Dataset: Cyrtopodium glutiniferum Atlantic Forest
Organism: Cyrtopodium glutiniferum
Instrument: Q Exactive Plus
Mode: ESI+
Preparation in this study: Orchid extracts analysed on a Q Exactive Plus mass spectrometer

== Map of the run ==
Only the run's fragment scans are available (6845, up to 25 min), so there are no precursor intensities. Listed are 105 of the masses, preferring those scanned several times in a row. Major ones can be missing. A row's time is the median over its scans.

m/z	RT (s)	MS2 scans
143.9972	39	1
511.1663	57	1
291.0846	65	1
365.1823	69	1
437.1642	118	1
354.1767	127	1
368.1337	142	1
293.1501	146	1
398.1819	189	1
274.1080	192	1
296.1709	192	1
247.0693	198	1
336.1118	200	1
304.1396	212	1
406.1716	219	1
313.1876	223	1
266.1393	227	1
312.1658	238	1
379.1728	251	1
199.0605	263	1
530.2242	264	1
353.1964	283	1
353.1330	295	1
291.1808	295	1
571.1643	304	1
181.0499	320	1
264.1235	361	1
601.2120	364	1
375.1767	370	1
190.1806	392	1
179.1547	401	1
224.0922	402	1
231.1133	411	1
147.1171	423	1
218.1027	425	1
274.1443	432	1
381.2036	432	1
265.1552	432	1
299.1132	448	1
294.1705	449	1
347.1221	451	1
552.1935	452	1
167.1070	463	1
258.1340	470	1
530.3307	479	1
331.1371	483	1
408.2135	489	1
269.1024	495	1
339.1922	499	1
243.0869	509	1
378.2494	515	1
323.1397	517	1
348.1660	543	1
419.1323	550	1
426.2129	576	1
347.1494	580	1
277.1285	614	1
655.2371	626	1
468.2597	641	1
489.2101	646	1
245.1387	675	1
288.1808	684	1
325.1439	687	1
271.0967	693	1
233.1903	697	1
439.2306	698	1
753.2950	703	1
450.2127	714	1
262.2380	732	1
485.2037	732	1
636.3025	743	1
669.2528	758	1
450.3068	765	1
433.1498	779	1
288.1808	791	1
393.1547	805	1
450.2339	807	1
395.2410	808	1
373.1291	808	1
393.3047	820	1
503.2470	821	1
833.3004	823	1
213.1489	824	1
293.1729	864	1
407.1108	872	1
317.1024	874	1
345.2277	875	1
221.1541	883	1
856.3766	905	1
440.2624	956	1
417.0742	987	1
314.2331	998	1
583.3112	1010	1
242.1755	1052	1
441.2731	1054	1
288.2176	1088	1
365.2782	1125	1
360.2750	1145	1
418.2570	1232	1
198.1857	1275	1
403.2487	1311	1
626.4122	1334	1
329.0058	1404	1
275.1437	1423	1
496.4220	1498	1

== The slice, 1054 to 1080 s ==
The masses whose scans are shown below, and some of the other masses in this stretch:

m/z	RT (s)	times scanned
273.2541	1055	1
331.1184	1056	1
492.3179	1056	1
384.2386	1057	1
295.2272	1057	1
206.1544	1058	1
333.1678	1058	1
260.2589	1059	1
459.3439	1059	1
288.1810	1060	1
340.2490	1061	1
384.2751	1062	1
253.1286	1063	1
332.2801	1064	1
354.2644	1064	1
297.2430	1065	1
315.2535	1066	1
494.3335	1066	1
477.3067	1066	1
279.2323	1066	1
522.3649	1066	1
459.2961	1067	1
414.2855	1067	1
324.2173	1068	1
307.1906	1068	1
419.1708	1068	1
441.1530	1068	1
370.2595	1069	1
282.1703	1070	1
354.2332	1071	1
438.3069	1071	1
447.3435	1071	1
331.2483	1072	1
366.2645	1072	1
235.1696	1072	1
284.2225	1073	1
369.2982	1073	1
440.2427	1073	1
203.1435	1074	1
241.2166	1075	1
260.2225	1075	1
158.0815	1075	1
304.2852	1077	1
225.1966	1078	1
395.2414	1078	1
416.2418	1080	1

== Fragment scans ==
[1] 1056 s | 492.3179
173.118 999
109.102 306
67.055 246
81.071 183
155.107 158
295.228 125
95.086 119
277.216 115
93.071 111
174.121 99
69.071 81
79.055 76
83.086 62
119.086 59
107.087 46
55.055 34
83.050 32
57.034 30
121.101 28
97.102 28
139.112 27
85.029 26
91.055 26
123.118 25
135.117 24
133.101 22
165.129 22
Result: C24H46NO9+; most likely C24H42O9 as [M+NH4]+. No structure assigned.
Peak formulas, by exact mass: 295.228 = C18H31O3+ loss of C6H15NO6; 173.118 = C9H17O3+; 155.107 = C9H15O2+; 119.086 = C9H11+; 109.102 = C8H13+; 107.087 = C8H11+; 95.086 = C7H11+; 93.071 = C7H9+; 83.086 = C6H11+; 81.071 = C6H9+; 79.055 = C6H7+; 69.071 = C5H9+; 67.055 = C5H7+

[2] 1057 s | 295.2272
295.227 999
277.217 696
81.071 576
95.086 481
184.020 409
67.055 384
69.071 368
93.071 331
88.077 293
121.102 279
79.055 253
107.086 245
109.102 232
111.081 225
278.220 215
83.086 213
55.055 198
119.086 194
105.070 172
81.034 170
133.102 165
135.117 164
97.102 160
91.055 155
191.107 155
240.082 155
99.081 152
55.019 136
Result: Composition C18H31O3+; not identified further.
Peak formulas, by exact mass: 295.227 = precursor; 277.217 = C18H29O2+ loss of H2O; 135.117 = C10H15+ loss of C8H16O3; 133.102 = C10H13+ loss of C8H18O3; 121.102 = C9H13+ loss of C9H18O3; 119.086 = C9H11+ loss of C9H20O3; 111.081 = C7H11O+ loss of C11H20O2; 109.102 = C8H13+ loss of C10H18O3; 107.086 = C8H11+ loss of C10H20O3; 105.070 = C8H9+ loss of C10H22O3; 99.081 = C6H11O+ loss of C12H20O2; 97.102 = C7H13+ loss of C11H18O3; 95.086 = C7H11+; 93.071 = C7H9+; 91.055 = C7H7+; 83.086 = C6H11+; 81.071 = C6H9+; 81.034 = C5H5O+; 79.055 = C6H7+; 69.071 = C5H9+; 67.055 = C5H7+; 55.055 = C4H7+; 55.019 = C3H3O+

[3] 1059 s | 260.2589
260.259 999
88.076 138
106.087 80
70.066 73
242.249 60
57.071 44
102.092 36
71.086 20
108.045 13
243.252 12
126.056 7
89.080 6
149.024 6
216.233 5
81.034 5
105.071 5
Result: Composition C15H34NO2+; not identified further. Likely class: Fatty Acyls.
Peak formulas, by exact mass: 260.259 = precursor; 242.249 = C15H32NO+ loss of H2O; 71.086 = C5H11+ loss of C10H23NO2; 57.071 = C4H9+

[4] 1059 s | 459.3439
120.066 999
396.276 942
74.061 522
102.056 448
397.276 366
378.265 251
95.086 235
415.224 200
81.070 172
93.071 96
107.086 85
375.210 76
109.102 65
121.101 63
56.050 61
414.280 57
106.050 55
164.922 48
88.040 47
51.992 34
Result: C24H47N2O6+; most likely C24H43NO6 as [M+NH4]+. No structure assigned.
Peak formulas, by exact mass: 396.276 = C22H38NO5+; 121.101 = C9H13+; 120.066 = C4H10NO3+; 109.102 = C8H13+; 107.086 = C8H11+; 106.050 = C3H8NO3+; 102.056 = C4H8NO2+; 95.086 = C7H11+; 93.071 = C7H9+; 88.040 = C3H6NO2+; 81.070 = C6H9+; 74.061 = C3H8NO+; 56.050 = C3H6N+

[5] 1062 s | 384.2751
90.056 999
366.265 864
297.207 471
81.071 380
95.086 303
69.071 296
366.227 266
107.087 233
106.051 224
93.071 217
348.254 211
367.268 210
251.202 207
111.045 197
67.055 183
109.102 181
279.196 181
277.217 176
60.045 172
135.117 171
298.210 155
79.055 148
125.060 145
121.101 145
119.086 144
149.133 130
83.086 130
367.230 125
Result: C21H38NO5+; most likely C21H37NO5 as [M+H]+. No structure assigned.
Peak formulas, by exact mass: 366.265 = C21H36NO4+ loss of H2O; 348.254 = C21H34NO3+ loss of 2 H2O; 297.207 = C17H29O4+ loss of C4H9NO; 277.217 = C18H29O2+ loss of C3H9NO3; 251.202 = C16H27O2+ loss of C5H11NO3; 149.133 = C11H17+; 135.117 = C10H15+; 125.060 = C7H9O2+; 121.101 = C9H13+; 119.086 = C9H11+; 111.045 = C6H7O2+; 109.102 = C8H13+; 107.087 = C8H11+; 106.051 = C3H8NO3+; 95.086 = C7H11+; 93.071 = C7H9+; 90.056 = C3H8NO2+; 83.086 = C6H11+; 81.071 = C6H9+; 79.055 = C6H7+; 69.071 = C5H9+; 67.055 = C5H7+; 60.045 = C2H6NO+

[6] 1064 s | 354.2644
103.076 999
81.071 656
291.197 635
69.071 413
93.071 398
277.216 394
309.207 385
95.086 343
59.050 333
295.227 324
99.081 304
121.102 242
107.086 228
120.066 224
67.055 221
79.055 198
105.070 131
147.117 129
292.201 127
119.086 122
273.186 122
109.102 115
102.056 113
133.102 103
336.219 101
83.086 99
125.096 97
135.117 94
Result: Composition C20H36NO4+; not identified further.
Peak formulas, by exact mass: 309.207 = C18H29O4+ loss of C2H7N; 291.197 = C18H27O3+; 273.186 = C18H25O2+; 147.117 = C11H15+; 135.117 = C10H15+; 133.102 = C10H13+; 125.096 = C8H13O+; 121.102 = C9H13+; 120.066 = C4H10NO3+; 119.086 = C9H11+; 109.102 = C8H13+; 107.086 = C8H11+; 105.070 = C8H9+; 103.076 = C5H11O2+; 102.056 = C4H8NO2+; 99.081 = C6H11O+; 95.086 = C7H11+; 93.071 = C7H9+; 83.086 = C6H11+; 81.071 = C6H9+; 79.055 = C6H7+; 69.071 = C5H9+; 67.055 = C5H7+; 59.050 = C3H7O+

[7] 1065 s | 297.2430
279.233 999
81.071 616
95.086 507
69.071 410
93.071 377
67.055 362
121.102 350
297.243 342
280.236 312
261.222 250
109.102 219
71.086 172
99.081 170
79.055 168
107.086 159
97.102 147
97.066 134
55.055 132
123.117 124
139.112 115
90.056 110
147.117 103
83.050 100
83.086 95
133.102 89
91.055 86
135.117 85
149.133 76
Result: Composition C18H33O3+; not identified further.
Peak formulas, by exact mass: 297.243 = precursor; 279.233 = C18H31O2+ loss of H2O; 261.222 = C18H29O+ loss of 2 H2O; 149.133 = C11H17+ loss of C7H16O3; 147.117 = C11H15+; 139.112 = C9H15O+ loss of C9H18O2; 135.117 = C10H15+ loss of C8H18O3; 133.102 = C10H13+; 123.117 = C9H15+ loss of C9H18O3; 121.102 = C9H13+ loss of C9H20O3; 109.102 = C8H13+ loss of C10H20O3; 107.086 = C8H11+ loss of C10H22O3; 99.081 = C6H11O+ loss of C12H22O2; 97.102 = C7H13+; 97.066 = C6H9O+; 95.086 = C7H11+; 93.071 = C7H9+; 91.055 = C7H7+; 83.086 = C6H11+; 83.050 = C5H7O+; 81.071 = C6H9+; 79.055 = C6H7+; 71.086 = C5H11+; 69.071 = C5H9+; 67.055 = C5H7+; 55.055 = C4H7+

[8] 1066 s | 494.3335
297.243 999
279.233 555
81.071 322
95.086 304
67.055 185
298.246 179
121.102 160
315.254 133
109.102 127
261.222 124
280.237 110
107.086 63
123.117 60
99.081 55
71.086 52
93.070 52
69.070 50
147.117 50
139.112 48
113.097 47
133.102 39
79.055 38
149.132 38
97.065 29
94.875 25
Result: C24H48NO9+; most likely C24H44O9 as [M+NH4]+. No structure assigned.
Peak formulas, by exact mass: 315.254 = C18H35O4+ loss of C6H13NO5; 297.243 = C18H33O3+ loss of C6H15NO6; 261.222 = C18H29O+; 147.117 = C11H15+; 139.112 = C9H15O+; 123.117 = C9H15+; 121.102 = C9H13+; 113.097 = C7H13O+; 109.102 = C8H13+; 107.086 = C8H11+; 99.081 = C6H11O+; 95.086 = C7H11+; 93.070 = C7H9+; 81.071 = C6H9+; 71.086 = C5H11+; 69.070 = C5H9+; 67.055 = C5H7+

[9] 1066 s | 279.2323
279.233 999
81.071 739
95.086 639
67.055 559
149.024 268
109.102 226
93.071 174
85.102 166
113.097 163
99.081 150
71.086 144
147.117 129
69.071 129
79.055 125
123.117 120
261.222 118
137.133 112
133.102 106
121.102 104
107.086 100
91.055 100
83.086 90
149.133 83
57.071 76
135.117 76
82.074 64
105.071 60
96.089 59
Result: Composition C18H31O2+; not identified further.
Peak formulas, by exact mass: 279.233 = precursor; 149.133 = C11H17+ loss of C7H14O2; 147.117 = C11H15+ loss of C7H16O2; 137.133 = C10H17+ loss of C8H14O2; 135.117 = C10H15+ loss of C8H16O2; 133.102 = C10H13+ loss of C8H18O2; 123.117 = C9H15+ loss of C9H16O2; 121.102 = C9H13+ loss of C9H18O2; 113.097 = C7H13O+ loss of C11H18O; 109.102 = C8H13+ loss of C10H18O2; 107.086 = C8H11+ loss of C10H20O2; 105.071 = C8H9+ loss of C10H22O2; 99.081 = C6H11O+ loss of C12H20O; 95.086 = C7H11+ loss of C11H20O2; 93.071 = C7H9+ loss of C11H22O2; 91.055 = C7H7+ loss of C11H24O2; 85.102 = C6H13+ loss of C12H18O2; 83.086 = C6H11+ loss of C12H20O2; 81.071 = C6H9+ loss of C12H22O2; 79.055 = C6H7+; 71.086 = C5H11+; 69.071 = C5H9+; 67.055 = C5H7+; 57.071 = C4H9+

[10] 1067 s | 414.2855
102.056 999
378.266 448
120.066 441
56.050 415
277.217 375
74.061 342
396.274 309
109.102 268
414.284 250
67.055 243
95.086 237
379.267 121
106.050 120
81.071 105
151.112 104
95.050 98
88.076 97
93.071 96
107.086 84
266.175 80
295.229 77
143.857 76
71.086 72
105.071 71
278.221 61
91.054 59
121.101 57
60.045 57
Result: Composition C22H40NO6+; not identified further.
Peak formulas, by exact mass: 414.284 = precursor; 378.266 = C22H36NO4+ loss of 2 H2O; 295.229 = C18H31O3+ loss of C4H9NO3; 277.217 = C18H29O2+ loss of C4H11NO4; 151.112 = C10H15O+; 121.101 = C9H13+; 120.066 = C4H10NO3+; 109.102 = C8H13+; 107.086 = C8H11+; 106.050 = C3H8NO3+; 105.071 = C8H9+; 102.056 = C4H8NO2+; 95.086 = C7H11+; 95.050 = C6H7O+; 93.071 = C7H9+; 91.054 = C7H7+; 88.076 = C4H10NO+; 81.071 = C6H9+; 74.061 = C3H8NO+; 71.086 = C5H11+; 67.055 = C5H7+; 60.045 = C2H6NO+; 56.050 = C3H6N+

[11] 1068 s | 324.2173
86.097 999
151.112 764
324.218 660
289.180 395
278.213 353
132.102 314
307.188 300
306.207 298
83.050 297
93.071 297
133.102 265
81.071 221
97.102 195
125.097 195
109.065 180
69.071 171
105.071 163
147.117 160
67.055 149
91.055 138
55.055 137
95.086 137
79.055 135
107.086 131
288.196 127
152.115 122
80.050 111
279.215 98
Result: Tentatively JA-L-Ile, CCC=CCC1C(=O)CCC1CC(=O)NC(C(=O)O)C(C)CC or a related isomer (C18H29NO4, [M+H]+).
Peak formulas, by exact mass: 324.218 = precursor; 306.207 = C18H28NO3+ loss of H2O; 278.213 = C17H28NO2+ loss of CH2O2; 151.112 = C10H15O+ loss of C8H15NO3; 147.117 = C11H15+ loss of C7H15NO4; 133.102 = C10H13+ loss of C8H17NO4; 132.102 = C6H14NO2+ loss of C12H16O2; 125.097 = C8H13O+ loss of C10H17NO3; 109.065 = C7H9O+; 107.086 = C8H11+; 105.071 = C8H9+; 97.102 = C7H13+; 95.086 = C7H11+; 93.071 = C7H9+; 91.055 = C7H7+; 86.097 = C5H12N+; 83.050 = C5H7O+; 81.071 = C6H9+; 80.050 = C5H6N+; 79.055 = C6H7+; 69.071 = C5H9+; 67.055 = C5H7+; 55.055 = C4H7+

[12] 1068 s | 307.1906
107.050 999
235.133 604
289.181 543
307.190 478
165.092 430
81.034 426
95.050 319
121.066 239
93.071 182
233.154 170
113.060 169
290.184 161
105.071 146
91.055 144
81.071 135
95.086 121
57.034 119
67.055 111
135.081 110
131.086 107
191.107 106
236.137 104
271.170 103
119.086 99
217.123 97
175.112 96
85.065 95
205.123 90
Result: Comes out with scan 11, and together they fit one molecule, C18H29NO4, as [M+H]+ there and [M+H-NH3]+ here. The ion is then C18H27O4+.
Peak formulas, by exact mass: 307.190 = precursor; 289.181 = C18H25O3+ loss of H2O; 271.170 = C18H23O2+ loss of 2 H2O; 235.133 = C14H19O3+ loss of C4H8O; 233.154 = C15H21O2+ loss of C3H6O2; 217.123 = C14H17O2+ loss of C4H10O2; 205.123 = C13H17O2+ loss of C5H10O2; 191.107 = C12H15O2+ loss of C6H12O2; 175.112 = C12H15O+ loss of C6H12O3; 165.092 = C10H13O2+ loss of C8H14O2; 135.081 = C9H11O+ loss of C9H16O3; 131.086 = C10H11+ loss of C8H16O4; 121.066 = C8H9O+ loss of C10H18O3; 119.086 = C9H11+ loss of C9H16O4; 113.060 = C6H9O2+ loss of C12H18O2; 107.050 = C7H7O+; 105.071 = C8H9+; 95.086 = C7H11+; 95.050 = C6H7O+; 93.071 = C7H9+; 91.055 = C7H7+; 85.065 = C5H9O+; 81.071 = C6H9+; 81.034 = C5H5O+; 67.055 = C5H7+; 57.034 = C3H5O+

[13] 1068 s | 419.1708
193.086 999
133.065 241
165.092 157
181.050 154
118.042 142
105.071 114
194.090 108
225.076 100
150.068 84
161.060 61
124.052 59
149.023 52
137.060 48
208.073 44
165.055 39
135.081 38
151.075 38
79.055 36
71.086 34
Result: Composition C22H27O8+; not identified further.
Peak formulas, by exact mass: 225.076 = C11H13O5+ loss of C11H14O3; 193.086 = C11H13O3+; 181.050 = C9H9O4+; 165.092 = C10H13O2+; 161.060 = C10H9O2+; 149.023 = C8H5O3+; 137.060 = C8H9O2+; 133.065 = C9H9O+; 118.042 = C8H6O+•; 105.071 = C8H9+

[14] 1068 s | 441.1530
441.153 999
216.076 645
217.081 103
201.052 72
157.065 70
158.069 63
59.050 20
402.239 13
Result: C22H26NaO8+; most likely C22H26O8 as [M+Na]+. No structure assigned.
Peak formulas, by exact mass: 441.153 = precursor; 216.076 = C11H13NaO3+•; 157.065 = C11H9O+

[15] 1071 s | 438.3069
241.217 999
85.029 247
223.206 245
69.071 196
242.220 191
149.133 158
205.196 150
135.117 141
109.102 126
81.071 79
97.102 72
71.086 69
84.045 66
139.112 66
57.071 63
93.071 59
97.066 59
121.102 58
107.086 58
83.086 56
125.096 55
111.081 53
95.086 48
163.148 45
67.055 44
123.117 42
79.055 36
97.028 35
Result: C21H44NO8+; most likely C21H40O8 as [M+NH4]+. No structure assigned.
Peak formulas, by exact mass: 241.217 = C15H29O2+ loss of C6H15NO6; 223.206 = C15H27O+; 205.196 = C15H25+; 149.133 = C11H17+; 139.112 = C9H15O+; 135.117 = C10H15+; 125.096 = C8H13O+; 123.117 = C9H15+; 121.102 = C9H13+; 111.081 = C7H11O+; 109.102 = C8H13+; 107.086 = C8H11+; 97.102 = C7H13+; 97.066 = C6H9O+; 95.086 = C7H11+; 93.071 = C7H9+; 85.029 = C4H5O2+; 83.086 = C6H11+; 81.071 = C6H9+; 71.086 = C5H11+; 69.071 = C5H9+; 67.055 = C5H7+; 57.071 = C4H9+

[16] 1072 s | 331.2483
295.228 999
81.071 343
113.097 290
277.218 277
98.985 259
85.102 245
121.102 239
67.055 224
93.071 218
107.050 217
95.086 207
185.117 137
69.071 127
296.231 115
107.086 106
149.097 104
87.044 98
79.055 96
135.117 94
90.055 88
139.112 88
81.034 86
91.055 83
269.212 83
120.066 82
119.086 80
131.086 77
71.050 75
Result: Best ion formula, uncertain: C18H35O5+.
Peak formulas, by exact mass: 295.228 = C18H31O3+ loss of 2 H2O; 277.218 = C18H29O2+ loss of 3 H2O; 269.212 = C16H29O3+ loss of C2H6O2; 185.117 = C10H17O3+ loss of C8H18O2; 149.097 = C10H13O+; 139.112 = C9H15O+ loss of C9H20O4; 135.117 = C10H15+; 131.086 = C10H11+; 121.102 = C9H13+; 119.086 = C9H11+; 113.097 = C7H13O+; 107.086 = C8H11+; 107.050 = C7H7O+; 95.086 = C7H11+; 93.071 = C7H9+; 91.055 = C7H7+; 87.044 = C4H7O2+; 85.102 = C6H13+; 81.071 = C6H9+; 81.034 = C5H5O+; 79.055 = C6H7+; 71.050 = C4H7O+; 69.071 = C5H9+; 67.055 = C5H7+

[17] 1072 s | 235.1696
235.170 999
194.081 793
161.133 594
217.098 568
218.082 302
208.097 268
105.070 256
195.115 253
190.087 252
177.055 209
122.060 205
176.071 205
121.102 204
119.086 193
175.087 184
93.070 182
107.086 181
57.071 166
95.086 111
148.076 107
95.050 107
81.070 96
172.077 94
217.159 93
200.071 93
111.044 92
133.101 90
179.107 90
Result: Composition C15H23O2+; not identified further.

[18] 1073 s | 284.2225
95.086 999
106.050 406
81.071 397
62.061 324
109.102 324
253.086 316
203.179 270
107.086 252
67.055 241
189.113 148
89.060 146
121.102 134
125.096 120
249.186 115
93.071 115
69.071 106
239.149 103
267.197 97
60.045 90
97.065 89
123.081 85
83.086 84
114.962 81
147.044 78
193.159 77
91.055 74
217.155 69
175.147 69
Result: Composition C16H30NO3+; not identified further.
Peak formulas, by exact mass: 267.197 = C16H27O3+ loss of NH3; 249.186 = C16H25O2+ loss of H2O + NH3; 193.159 = C13H21O+ loss of C3H9NO2; 125.096 = C8H13O+ loss of C8H17NO2; 123.081 = C8H11O+ loss of C8H19NO2; 121.102 = C9H13+ loss of C7H17NO3; 109.102 = C8H13+ loss of C8H17NO3; 107.086 = C8H11+ loss of C8H19NO3; 97.065 = C6H9O+ loss of C10H21NO2; 95.086 = C7H11+ loss of C9H19NO3; 93.071 = C7H9+ loss of C9H21NO3; 91.055 = C7H7+; 83.086 = C6H11+; 81.071 = C6H9+; 69.071 = C5H9+; 67.055 = C5H7+

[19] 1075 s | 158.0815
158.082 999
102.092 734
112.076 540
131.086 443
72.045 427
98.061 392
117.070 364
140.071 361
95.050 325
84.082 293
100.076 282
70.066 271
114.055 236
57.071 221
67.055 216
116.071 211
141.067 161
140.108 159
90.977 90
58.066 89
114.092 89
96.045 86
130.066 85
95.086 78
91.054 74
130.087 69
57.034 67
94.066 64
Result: C7H12NO3+; most likely C7H11NO3 as [M+H]+. No structure assigned.
Peak formulas, by exact mass: 158.082 = precursor; 140.071 = C7H10NO2+ loss of H2O; 130.087 = C6H12NO2+ loss of CO; 116.071 = C5H10NO2+ loss of C2H2O; 114.092 = C6H12NO+ loss of CO2; 114.055 = C5H8NO2+ loss of C2H4O; 112.076 = C6H10NO+ loss of CH2O2; 102.092 = C5H12NO+ loss of C2O2; 100.076 = C5H10NO+ loss of C2H2O2; 98.061 = C5H8NO+ loss of C2H4O2; 96.045 = C5H6NO+ loss of C2H6O2; 95.050 = C6H7O+ loss of CH5NO2; 94.066 = C6H8N+ loss of CH2O2 + H2O; 84.082 = C5H10N+ loss of C2H2O3; 72.045 = C3H6NO+ loss of C4H6O2; 70.066 = C4H8N+ loss of C3H4O3; 67.055 = C5H7+ loss of C2H5NO3; 58.066 = C3H8N+ loss of C4H4O3; 57.071 = C4H9+ loss of C3H3NO3; 57.034 = C3H5O+ loss of C4H7NO2

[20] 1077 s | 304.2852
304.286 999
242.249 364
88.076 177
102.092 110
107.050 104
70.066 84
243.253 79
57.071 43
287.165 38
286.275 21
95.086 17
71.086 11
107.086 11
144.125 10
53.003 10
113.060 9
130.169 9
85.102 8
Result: Composition C17H38NO3+; not identified further.
Peak formulas, by exact mass: 304.286 = precursor; 286.275 = C17H36NO2+ loss of H2O; 242.249 = C15H32NO+ loss of C2H6O2; 95.086 = C7H11+; 57.071 = C4H9+

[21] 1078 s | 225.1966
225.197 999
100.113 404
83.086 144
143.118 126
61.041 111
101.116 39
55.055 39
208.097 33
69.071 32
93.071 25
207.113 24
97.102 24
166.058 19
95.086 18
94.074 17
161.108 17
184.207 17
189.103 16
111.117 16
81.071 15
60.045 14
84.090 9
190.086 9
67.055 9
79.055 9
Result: Dicyclohexylurea, O=C(NC1CCCCC1)NC1CCCCC1; C13H24N2O, [M+H]+. No standard was run.
Peak formulas, by exact mass: 225.197 = precursor; 143.118 = C7H15N2O+ (piece *NC(=O)NC1CCCCC1); 100.113 = C6H14N+ (piece *NC1CCCCC1); 97.102 = C7H13+ loss of C6H12N2O; 95.086 = C7H11+ loss of C6H14N2O; 93.071 = C7H9+ loss of C6H16N2O; 83.086 = C6H11+ (piece *C1CCCCC1); 69.071 = C5H9+ loss of C8H16N2O; 55.055 = C4H7+ loss of C9H18N2O
Structure candidates for C13H24N2O [M+H]+, most likely first: Dicyclohexylurea, O=C(NC1CCCCC1)NC1CCCCC1 0.96; something else 0.04

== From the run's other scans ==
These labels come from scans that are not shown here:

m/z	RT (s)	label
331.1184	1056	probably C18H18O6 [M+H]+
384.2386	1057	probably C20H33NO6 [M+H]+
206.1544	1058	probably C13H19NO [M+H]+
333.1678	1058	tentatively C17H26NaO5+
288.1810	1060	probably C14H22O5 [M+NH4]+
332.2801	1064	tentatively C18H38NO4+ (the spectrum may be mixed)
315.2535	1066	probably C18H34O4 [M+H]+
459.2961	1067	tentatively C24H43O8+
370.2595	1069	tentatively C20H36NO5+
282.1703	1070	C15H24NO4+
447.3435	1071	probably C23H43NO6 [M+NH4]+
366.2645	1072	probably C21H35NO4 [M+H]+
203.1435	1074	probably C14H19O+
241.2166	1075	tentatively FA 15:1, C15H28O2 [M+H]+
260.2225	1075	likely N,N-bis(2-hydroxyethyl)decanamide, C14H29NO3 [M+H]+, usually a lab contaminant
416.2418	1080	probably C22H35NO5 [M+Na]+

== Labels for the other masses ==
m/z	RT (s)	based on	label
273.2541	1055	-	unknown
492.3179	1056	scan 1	probably C24H42O9 [M+NH4]+
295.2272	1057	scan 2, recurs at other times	C18H31O3+ (perhaps background, or a peak's tail)
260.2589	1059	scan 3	C15H34NO2+
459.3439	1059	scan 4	probably C24H43NO6 [M+NH4]+
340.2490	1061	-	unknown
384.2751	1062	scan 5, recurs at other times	probably C21H37NO5 [M+H]+ (perhaps background, or a peak's tail)
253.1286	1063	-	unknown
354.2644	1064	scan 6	C20H36NO4+
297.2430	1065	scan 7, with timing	probably [M+H-H2O]+ of the molecule that gives 315.2535 (C18H34O4)
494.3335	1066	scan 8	probably C24H44O9 [M+NH4]+
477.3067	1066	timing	probably [M+H]+ of the molecule that gives 494.3335 (C24H44O9)
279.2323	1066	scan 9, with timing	probably [M+H-2H2O]+ of the molecule that gives 315.2535 (C18H34O4)
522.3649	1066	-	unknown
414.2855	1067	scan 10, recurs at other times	C22H40NO6+ (perhaps background, or a peak's tail)
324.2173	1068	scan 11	tentatively JA-L-Ile or an isomer, C18H29NO4 [M+H]+
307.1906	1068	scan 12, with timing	probably [M+H-NH3]+ of the molecule that gives 324.2173 (tentatively JA-L-Ile or an isomer)
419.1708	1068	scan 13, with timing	probably [M+H]+ of the molecule that gives 441.1530 (C22H26O8)
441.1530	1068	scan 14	probably C22H26O8 [M+Na]+
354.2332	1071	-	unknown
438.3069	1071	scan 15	probably C21H40O8 [M+NH4]+
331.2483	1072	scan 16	tentatively C18H35O5+
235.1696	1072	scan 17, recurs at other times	probably C15H23O2+ (perhaps background, or a peak's tail)
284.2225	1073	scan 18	C16H30NO3+
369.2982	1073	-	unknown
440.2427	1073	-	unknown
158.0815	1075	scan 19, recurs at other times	probably C7H11NO3 [M+H]+ (perhaps background, or a peak's tail)
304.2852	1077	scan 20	C17H38NO3+
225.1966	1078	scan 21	Dicyclohexylurea, C13H24N2O [M+H]+, usually a lab contaminant
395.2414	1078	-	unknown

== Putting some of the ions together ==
- At 1066 s, 3 masses probably come from one molecule, C18H34O4: 315.2535 [M+H]+, 297.2430 [M+H-H2O]+ and 279.2323 [M+H-2H2O]+.
- At 1066 s, 2 masses probably come from one molecule, C24H44O9: 494.3335 [M+NH4]+ and 477.3067 [M+H]+.
- At 1068 s, 2 masses probably come from one molecule, tentatively JA-L-Ile or an isomer (C18H29NO4): 324.2173 [M+H]+ and 307.1906 [M+H-NH3]+.
- At 1068 s, 2 masses probably come from one molecule, C22H26O8: 441.1530 [M+Na]+ and 419.1708 [M+H]+.